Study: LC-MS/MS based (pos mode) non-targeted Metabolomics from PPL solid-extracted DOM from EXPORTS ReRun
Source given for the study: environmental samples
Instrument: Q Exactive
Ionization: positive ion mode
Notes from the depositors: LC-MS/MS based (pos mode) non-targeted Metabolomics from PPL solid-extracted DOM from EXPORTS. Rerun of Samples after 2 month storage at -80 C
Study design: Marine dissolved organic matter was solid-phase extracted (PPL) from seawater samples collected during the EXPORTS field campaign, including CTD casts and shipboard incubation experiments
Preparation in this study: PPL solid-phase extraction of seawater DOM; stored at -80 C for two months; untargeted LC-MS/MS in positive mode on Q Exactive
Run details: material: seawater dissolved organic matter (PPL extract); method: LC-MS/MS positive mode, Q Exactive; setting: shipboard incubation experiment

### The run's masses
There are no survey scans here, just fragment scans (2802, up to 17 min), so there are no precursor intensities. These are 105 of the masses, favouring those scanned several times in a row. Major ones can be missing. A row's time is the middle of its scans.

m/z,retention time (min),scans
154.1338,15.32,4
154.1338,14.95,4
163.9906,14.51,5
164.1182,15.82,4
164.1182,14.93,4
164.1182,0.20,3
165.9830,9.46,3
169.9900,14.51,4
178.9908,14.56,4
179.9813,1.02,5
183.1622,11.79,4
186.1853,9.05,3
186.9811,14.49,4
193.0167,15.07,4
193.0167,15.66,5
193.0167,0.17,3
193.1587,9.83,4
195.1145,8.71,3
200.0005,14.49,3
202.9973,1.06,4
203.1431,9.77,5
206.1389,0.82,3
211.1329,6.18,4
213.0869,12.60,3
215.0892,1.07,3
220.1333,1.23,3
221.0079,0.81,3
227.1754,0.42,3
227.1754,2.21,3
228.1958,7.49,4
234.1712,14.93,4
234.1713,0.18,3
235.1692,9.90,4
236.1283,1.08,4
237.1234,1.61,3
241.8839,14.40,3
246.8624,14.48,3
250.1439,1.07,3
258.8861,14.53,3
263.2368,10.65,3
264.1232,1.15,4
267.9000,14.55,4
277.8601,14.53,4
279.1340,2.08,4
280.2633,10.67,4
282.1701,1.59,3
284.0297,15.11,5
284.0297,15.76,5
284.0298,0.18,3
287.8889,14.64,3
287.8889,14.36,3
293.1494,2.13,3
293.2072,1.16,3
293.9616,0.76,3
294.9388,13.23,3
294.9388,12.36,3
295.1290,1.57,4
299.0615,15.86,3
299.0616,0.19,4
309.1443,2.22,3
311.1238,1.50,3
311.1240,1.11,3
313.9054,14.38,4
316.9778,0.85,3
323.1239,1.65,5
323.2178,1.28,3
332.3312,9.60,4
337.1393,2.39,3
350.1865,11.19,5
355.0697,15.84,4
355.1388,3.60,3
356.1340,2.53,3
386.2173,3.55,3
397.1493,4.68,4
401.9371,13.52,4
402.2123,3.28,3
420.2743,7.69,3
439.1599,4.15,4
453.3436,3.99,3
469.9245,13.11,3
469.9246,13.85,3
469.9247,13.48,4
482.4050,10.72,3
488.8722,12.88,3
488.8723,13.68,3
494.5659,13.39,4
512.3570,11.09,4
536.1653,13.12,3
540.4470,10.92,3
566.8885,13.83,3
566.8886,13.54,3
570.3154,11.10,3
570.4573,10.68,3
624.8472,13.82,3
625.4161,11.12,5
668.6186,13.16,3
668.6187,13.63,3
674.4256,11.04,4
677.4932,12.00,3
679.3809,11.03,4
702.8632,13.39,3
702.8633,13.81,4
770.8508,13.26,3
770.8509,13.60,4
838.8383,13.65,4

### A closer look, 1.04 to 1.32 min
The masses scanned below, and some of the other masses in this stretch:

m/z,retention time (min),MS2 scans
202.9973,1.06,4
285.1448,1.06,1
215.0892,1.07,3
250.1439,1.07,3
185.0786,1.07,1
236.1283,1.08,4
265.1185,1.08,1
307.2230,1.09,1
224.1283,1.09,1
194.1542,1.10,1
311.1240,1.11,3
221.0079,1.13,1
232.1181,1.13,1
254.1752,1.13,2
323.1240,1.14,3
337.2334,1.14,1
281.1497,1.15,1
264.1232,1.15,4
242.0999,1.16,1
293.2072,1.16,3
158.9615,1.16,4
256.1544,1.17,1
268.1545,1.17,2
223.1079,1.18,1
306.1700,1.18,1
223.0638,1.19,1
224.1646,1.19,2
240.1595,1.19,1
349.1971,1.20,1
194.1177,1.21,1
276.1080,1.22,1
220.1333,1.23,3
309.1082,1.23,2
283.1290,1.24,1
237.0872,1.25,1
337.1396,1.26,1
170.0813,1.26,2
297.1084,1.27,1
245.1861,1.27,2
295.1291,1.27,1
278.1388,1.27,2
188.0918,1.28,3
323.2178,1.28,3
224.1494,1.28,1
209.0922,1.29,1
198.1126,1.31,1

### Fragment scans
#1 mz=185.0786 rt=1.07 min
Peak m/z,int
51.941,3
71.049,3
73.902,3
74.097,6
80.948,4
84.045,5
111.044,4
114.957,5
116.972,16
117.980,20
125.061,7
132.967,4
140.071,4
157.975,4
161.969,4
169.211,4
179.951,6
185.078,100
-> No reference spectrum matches. No formula scored well. Low-mass fragments fit 140.071 C7H10NO2+, 111.044 C6H7O2+, 71.049 C4H7O+.

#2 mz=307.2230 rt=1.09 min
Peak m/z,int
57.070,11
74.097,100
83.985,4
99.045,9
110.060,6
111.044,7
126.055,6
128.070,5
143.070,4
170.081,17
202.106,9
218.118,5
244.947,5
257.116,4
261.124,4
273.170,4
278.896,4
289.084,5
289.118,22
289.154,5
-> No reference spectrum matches. No formula scored well. Low-mass fragments fit 99.045 C5H7O2+, 74.097 C4H12N+, 57.070 C4H9+.

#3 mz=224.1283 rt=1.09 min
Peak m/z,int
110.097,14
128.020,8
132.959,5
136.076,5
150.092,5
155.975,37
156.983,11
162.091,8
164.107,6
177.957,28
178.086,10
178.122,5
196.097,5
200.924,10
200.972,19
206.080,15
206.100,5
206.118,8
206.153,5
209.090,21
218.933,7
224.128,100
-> Best ion formula, uncertain: C12H18NO3+.

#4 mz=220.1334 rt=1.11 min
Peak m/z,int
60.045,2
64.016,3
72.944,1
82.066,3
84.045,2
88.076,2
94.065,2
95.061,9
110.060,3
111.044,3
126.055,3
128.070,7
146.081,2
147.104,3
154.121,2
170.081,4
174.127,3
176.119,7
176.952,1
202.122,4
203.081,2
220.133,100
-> Ion formula C13H18NO2+; adduct and structure open. This scan alone may not settle the call. Estimated probability 0.94.
Fragment ions:
- m/z 220.133 precursor
- m/z 202.122 C13H16NO+ loss of H2O
- m/z 176.119 C12H16O+•
- m/z 147.104 C10H13N+•
- m/z 128.070 C6H10NO2+ loss of C7H8
- m/z 126.055 C6H8NO2+ loss of C7H10
- m/z 111.044 C6H7O2+
- m/z 110.060 C6H8NO+
- m/z 94.065 C6H8N+
- m/z 88.076 C4H10NO+
- m/z 84.045 C4H6NO+
- m/z 82.066 C5H8N+
- m/z 60.045 C2H6NO+
Structure candidates for C13H17NO2 [M+H]+, most likely first:
- alminoprofen, C=C(C)CNc1ccc(C(C)C(=O)O)cc1 (24%)
- not listed (76%)

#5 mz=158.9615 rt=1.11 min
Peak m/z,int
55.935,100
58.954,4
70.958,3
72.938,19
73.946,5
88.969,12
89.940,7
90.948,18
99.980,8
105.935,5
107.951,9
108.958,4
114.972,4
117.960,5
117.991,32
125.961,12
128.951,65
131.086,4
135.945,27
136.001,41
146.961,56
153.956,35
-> Reads as salt cluster ion. Estimated probability 0.80.

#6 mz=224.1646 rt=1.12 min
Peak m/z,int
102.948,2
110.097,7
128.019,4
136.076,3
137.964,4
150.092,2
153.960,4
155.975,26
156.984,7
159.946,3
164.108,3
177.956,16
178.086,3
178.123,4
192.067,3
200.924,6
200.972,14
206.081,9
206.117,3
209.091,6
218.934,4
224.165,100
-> Best ion formula, uncertain: C13H22NO2+. This scan alone may not settle the call.

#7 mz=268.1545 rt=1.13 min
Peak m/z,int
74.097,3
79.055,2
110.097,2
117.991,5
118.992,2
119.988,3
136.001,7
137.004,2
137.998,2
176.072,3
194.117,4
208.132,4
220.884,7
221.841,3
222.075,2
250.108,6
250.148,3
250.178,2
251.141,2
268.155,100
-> Ion formula C14H22NO4+; adduct and structure open. This scan alone may not settle the call.

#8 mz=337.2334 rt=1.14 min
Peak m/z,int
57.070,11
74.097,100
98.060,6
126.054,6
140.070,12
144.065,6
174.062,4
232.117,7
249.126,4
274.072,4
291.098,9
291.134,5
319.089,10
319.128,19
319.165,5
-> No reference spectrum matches. Formula candidates: C15H33N2O6+, score 0.17. Low-mass fragments fit 98.060 C5H8NO+, 74.097 C4H12N+, 57.070 C4H9+.

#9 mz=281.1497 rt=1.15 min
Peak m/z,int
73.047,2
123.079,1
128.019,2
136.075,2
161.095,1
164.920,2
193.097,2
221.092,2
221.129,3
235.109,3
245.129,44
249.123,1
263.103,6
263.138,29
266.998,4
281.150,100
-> Ion formula C14H21N2O4+; adduct and structure open. This scan alone may not settle the call. Estimated probability 0.98.
Fragment ions:
- m/z 281.150 precursor
- m/z 245.129 C14H17N2O2+ loss of 2 H2O
- m/z 235.109 C12H15N2O3+ loss of C2H6O
- m/z 221.129 C12H17N2O2+ loss of C2H4O2
- m/z 193.097 C10H13N2O2+ loss of C4H8O2
- m/z 136.075 C8H10NO+

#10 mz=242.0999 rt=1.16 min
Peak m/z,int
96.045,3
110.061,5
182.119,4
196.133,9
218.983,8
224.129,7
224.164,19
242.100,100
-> Ion formula C9H17NNaO5+; adduct and structure open. Another ion of the same compound would help confirm this.

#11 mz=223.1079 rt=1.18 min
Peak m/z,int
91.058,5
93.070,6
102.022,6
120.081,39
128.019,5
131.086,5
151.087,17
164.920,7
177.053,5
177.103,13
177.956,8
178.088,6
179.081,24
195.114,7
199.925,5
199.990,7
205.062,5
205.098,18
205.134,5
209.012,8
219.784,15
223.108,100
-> Likely formula C11H14N2O3 ([M+H]+, ion C11H15N2O3+). Estimated probability 0.71.
Fragment ions:
- m/z 223.108 precursor
- m/z 205.098 C11H13N2O2+ loss of H2O
- m/z 195.114 C10H15N2O2+ loss of CO
- m/z 179.081 C9H11N2O2+ loss of C2H4O
- m/z 178.088 C10H12NO2+ loss of CH3NO
- m/z 177.103 C10H13N2O+ loss of CH2O2
- m/z 151.087 C8H11N2O+ loss of C3H4O2
- m/z 131.086 C10H11+ loss of CH4N2O3
- m/z 120.081 C8H10N+
- m/z 93.070 C7H9+

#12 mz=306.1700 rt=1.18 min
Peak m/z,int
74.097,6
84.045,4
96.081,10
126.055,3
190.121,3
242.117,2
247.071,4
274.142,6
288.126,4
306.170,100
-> Likely formula C17H23NO4 ([M+H]+, ion C17H24NO4+). Estimated probability 0.77.
Fragment ions:
- m/z 306.170 precursor
- m/z 126.055 C6H8NO2+
- m/z 96.081 C6H10N+
- m/z 84.045 C4H6NO+
- m/z 74.097 C4H12N+
Structure candidates for C17H23NO4 [M+H]+, most likely first:
- COC(=O)C1=C(C)NC(C)=C(C(=O)OC)C1C1CC=CCC1 (14%)
- COC(=O)C1=C(C)N=C(C)C(C(=O)OC)C1C1CC=CCC1 (4%)
- not listed (82%)

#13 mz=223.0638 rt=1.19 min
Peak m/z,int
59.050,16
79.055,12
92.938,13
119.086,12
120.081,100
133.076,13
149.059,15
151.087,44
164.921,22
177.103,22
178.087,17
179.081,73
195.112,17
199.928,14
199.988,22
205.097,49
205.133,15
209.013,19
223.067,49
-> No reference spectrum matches. No formula scored well. Low-mass fragments fit 133.076 C8H9N2+, 120.081 C8H10N+, 119.086 C9H11+, 79.055 C6H7+.

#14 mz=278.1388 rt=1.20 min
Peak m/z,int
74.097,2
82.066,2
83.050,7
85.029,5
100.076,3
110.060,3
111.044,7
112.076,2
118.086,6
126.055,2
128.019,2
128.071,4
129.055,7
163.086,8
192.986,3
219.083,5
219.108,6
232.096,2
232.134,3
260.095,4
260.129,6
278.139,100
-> Ion formula C15H20NO4+; adduct and structure open. Estimated probability 0.98.
Fragment ions:
- m/z 278.139 precursor
- m/z 260.129 C15H18NO3+ loss of H2O
- m/z 232.134 C14H18NO2+ loss of CH2O2
- m/z 129.055 C6H9O3+
- m/z 128.071 C6H10NO2+
- m/z 126.055 C6H8NO2+
- m/z 118.086 C5H12NO2+
- m/z 112.076 C6H10NO+
- m/z 111.044 C6H7O2+
- m/z 110.060 C6H8NO+
- m/z 100.076 C5H10NO+
- m/z 85.029 C4H5O2+
- m/z 83.050 C5H7O+
- m/z 82.066 C5H8N+
- m/z 74.097 C4H12N+

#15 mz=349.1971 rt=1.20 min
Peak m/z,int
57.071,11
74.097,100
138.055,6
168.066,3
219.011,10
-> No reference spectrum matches. Formula candidates: C15H29N2O7+, score 0.49. Low-mass fragments fit 138.055 C7H8NO2+, 74.097 C4H12N+.

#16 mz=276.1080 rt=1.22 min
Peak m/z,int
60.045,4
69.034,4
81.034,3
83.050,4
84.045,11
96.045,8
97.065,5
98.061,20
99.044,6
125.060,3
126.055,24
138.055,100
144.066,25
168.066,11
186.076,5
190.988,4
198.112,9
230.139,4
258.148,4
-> Likely N-Acetylmuramic Acid, CC(=O)NC1C(O)OC(CO)C(O)C1OC(C)C(=O)O (C11H19NO8, [M+H-H2O]+). Estimated probability 0.75.
Fragment ions:
- m/z 198.112 C10H16NO3+ loss of CH2O4
- m/z 186.076 C8H12NO4+ loss of C3H6O3
- m/z 168.066 C8H10NO3+
- m/z 144.066 C6H10NO3+
- m/z 138.055 C7H8NO2+
- m/z 126.055 C6H8NO2+
- m/z 99.044 C5H7O2+
- m/z 98.061 C5H8NO+
- m/z 97.065 C6H9O+
- m/z 96.045 C5H6NO+
- m/z 84.045 C4H6NO+
Structure candidates, most likely first:
- N-Acetylmuramic Acid, CC(=O)NC1C(O)OC(CO)C(O)C1OC(C)C(=O)O as [M+H-H2O]+ (75%)
- CC(O)=NC1C2OCC(O2)C(O)C1OC(C)C(=O)O as [M+H]+ (13%)
- not listed (12%)

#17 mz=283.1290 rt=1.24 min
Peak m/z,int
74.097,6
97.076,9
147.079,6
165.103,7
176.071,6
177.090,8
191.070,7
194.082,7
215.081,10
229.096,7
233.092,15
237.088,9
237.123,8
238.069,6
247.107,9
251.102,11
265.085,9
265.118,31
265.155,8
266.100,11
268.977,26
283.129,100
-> Likely formula C13H18N2O5 ([M+H]+, ion C13H19N2O5+). Estimated probability 0.83.
Fragment ions:
- m/z 283.129 precursor
- m/z 265.118 C13H17N2O4+ loss of H2O
- m/z 251.102 C12H15N2O4+ loss of CH4O
- m/z 237.123 C12H17N2O3+ loss of CH2O2
- m/z 237.088 C11H13N2O4+ loss of C2H6O
- m/z 233.092 C12H13N2O3+
- m/z 194.082 C10H12NO3+ loss of C3H7NO2
- m/z 191.070 C11H11O3+ loss of C2H8N2O2
- m/z 176.071 C10H10NO2+
- m/z 165.103 C9H13N2O+
- m/z 97.076 C5H9N2+
- m/z 74.097 C4H12N+

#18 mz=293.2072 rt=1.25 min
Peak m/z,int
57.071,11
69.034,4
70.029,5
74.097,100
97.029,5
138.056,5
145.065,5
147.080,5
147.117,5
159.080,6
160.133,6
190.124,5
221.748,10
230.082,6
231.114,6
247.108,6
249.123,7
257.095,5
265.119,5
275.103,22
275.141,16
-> Best ion formula, uncertain: C13H29N2O5+. Another ion of the same compound would help confirm this. Estimated probability 0.73.
Fragment ions:
- m/z 160.133 C8H18NO2+
- m/z 159.080 C11H11O+
- m/z 147.117 C11H15+
- m/z 147.080 C10H11O+
- m/z 145.065 C10H9O+
- m/z 138.056 C7H8NO2+
- m/z 97.029 C5H5O2+
- m/z 74.097 C4H12N+
- m/z 70.029 C3H4NO+
- m/z 69.034 C4H5O+
- m/z 57.071 C4H9+

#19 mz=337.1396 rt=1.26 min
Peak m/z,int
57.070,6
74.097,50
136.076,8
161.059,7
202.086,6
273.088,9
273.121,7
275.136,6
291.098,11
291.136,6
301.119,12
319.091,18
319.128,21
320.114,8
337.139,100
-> Best ion formula, uncertain: C16H21N2O6+. Estimated probability 0.81.
Fragment ions:
- m/z 337.139 precursor
- m/z 320.114 C16H18NO6+ loss of NH3
- m/z 301.119 C16H17N2O4+ loss of 2 H2O
- m/z 291.098 C14H15N2O5+ loss of C2H6O
- m/z 273.121 C12H19NO6+•
- m/z 273.088 C14H13N2O4+
- m/z 136.076 C8H10NO+
- m/z 74.097 C4H12N+
- m/z 57.070 C4H9+

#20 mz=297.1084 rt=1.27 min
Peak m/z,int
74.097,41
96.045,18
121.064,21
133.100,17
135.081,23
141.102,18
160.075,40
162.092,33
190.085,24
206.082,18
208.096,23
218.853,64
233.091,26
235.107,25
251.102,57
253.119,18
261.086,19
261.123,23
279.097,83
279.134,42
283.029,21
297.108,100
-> Likely formula C13H16N2O6 ([M+H]+, ion C13H17N2O6+).

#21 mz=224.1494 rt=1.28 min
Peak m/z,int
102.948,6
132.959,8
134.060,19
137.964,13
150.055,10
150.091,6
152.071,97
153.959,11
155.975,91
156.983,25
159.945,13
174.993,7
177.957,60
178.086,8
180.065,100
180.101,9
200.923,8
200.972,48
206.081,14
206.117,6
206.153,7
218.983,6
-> Best ion formula, uncertain: C9H22NO5+. Another ion of the same compound would help confirm this. Much of the strong signal is not assigned to this ion.

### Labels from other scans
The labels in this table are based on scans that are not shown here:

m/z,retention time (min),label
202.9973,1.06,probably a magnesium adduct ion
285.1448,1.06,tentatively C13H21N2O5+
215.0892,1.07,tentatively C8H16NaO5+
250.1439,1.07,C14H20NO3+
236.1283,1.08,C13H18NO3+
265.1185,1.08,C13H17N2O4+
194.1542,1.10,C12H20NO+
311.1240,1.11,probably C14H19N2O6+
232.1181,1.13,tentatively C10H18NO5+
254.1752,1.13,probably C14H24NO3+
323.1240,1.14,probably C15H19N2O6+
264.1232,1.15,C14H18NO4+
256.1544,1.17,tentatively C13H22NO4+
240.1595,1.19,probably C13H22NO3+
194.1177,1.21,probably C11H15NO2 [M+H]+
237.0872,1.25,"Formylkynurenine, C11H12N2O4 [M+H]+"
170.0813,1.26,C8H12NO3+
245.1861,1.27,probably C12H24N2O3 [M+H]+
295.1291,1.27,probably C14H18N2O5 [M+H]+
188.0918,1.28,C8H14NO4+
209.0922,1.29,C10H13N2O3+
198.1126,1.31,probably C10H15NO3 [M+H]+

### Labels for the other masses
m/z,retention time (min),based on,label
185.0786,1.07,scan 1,unlabelled
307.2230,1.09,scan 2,unlabelled
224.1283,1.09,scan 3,tentatively C12H18NO3+
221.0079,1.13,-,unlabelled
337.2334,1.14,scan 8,unlabelled
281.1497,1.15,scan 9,probably C14H21N2O4+
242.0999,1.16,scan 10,probably C9H17NNaO5+
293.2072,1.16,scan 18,tentatively C13H29N2O5+
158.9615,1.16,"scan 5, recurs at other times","probably a salt cluster ion (perhaps background, or a peak's tail)"
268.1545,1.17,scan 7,probably C14H22NO4+
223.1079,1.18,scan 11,probably C11H14N2O3 [M+H]+
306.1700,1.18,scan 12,probably C17H23NO4 [M+H]+
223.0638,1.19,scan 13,unlabelled
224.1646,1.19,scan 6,tentatively C13H22NO2+
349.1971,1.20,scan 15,unlabelled
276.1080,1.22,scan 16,"likely N-Acetylmuramic Acid, C11H19NO8 [M+H-H2O]+"
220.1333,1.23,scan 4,probably C13H18NO2+
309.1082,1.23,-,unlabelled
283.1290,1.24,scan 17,probably C13H18N2O5 [M+H]+
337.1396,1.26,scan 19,tentatively C16H21N2O6+
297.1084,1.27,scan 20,probably C13H16N2O6 [M+H]+
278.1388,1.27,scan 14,C15H20NO4+
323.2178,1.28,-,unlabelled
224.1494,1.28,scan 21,tentatively C9H22NO5+ (the spectrum may be mixed)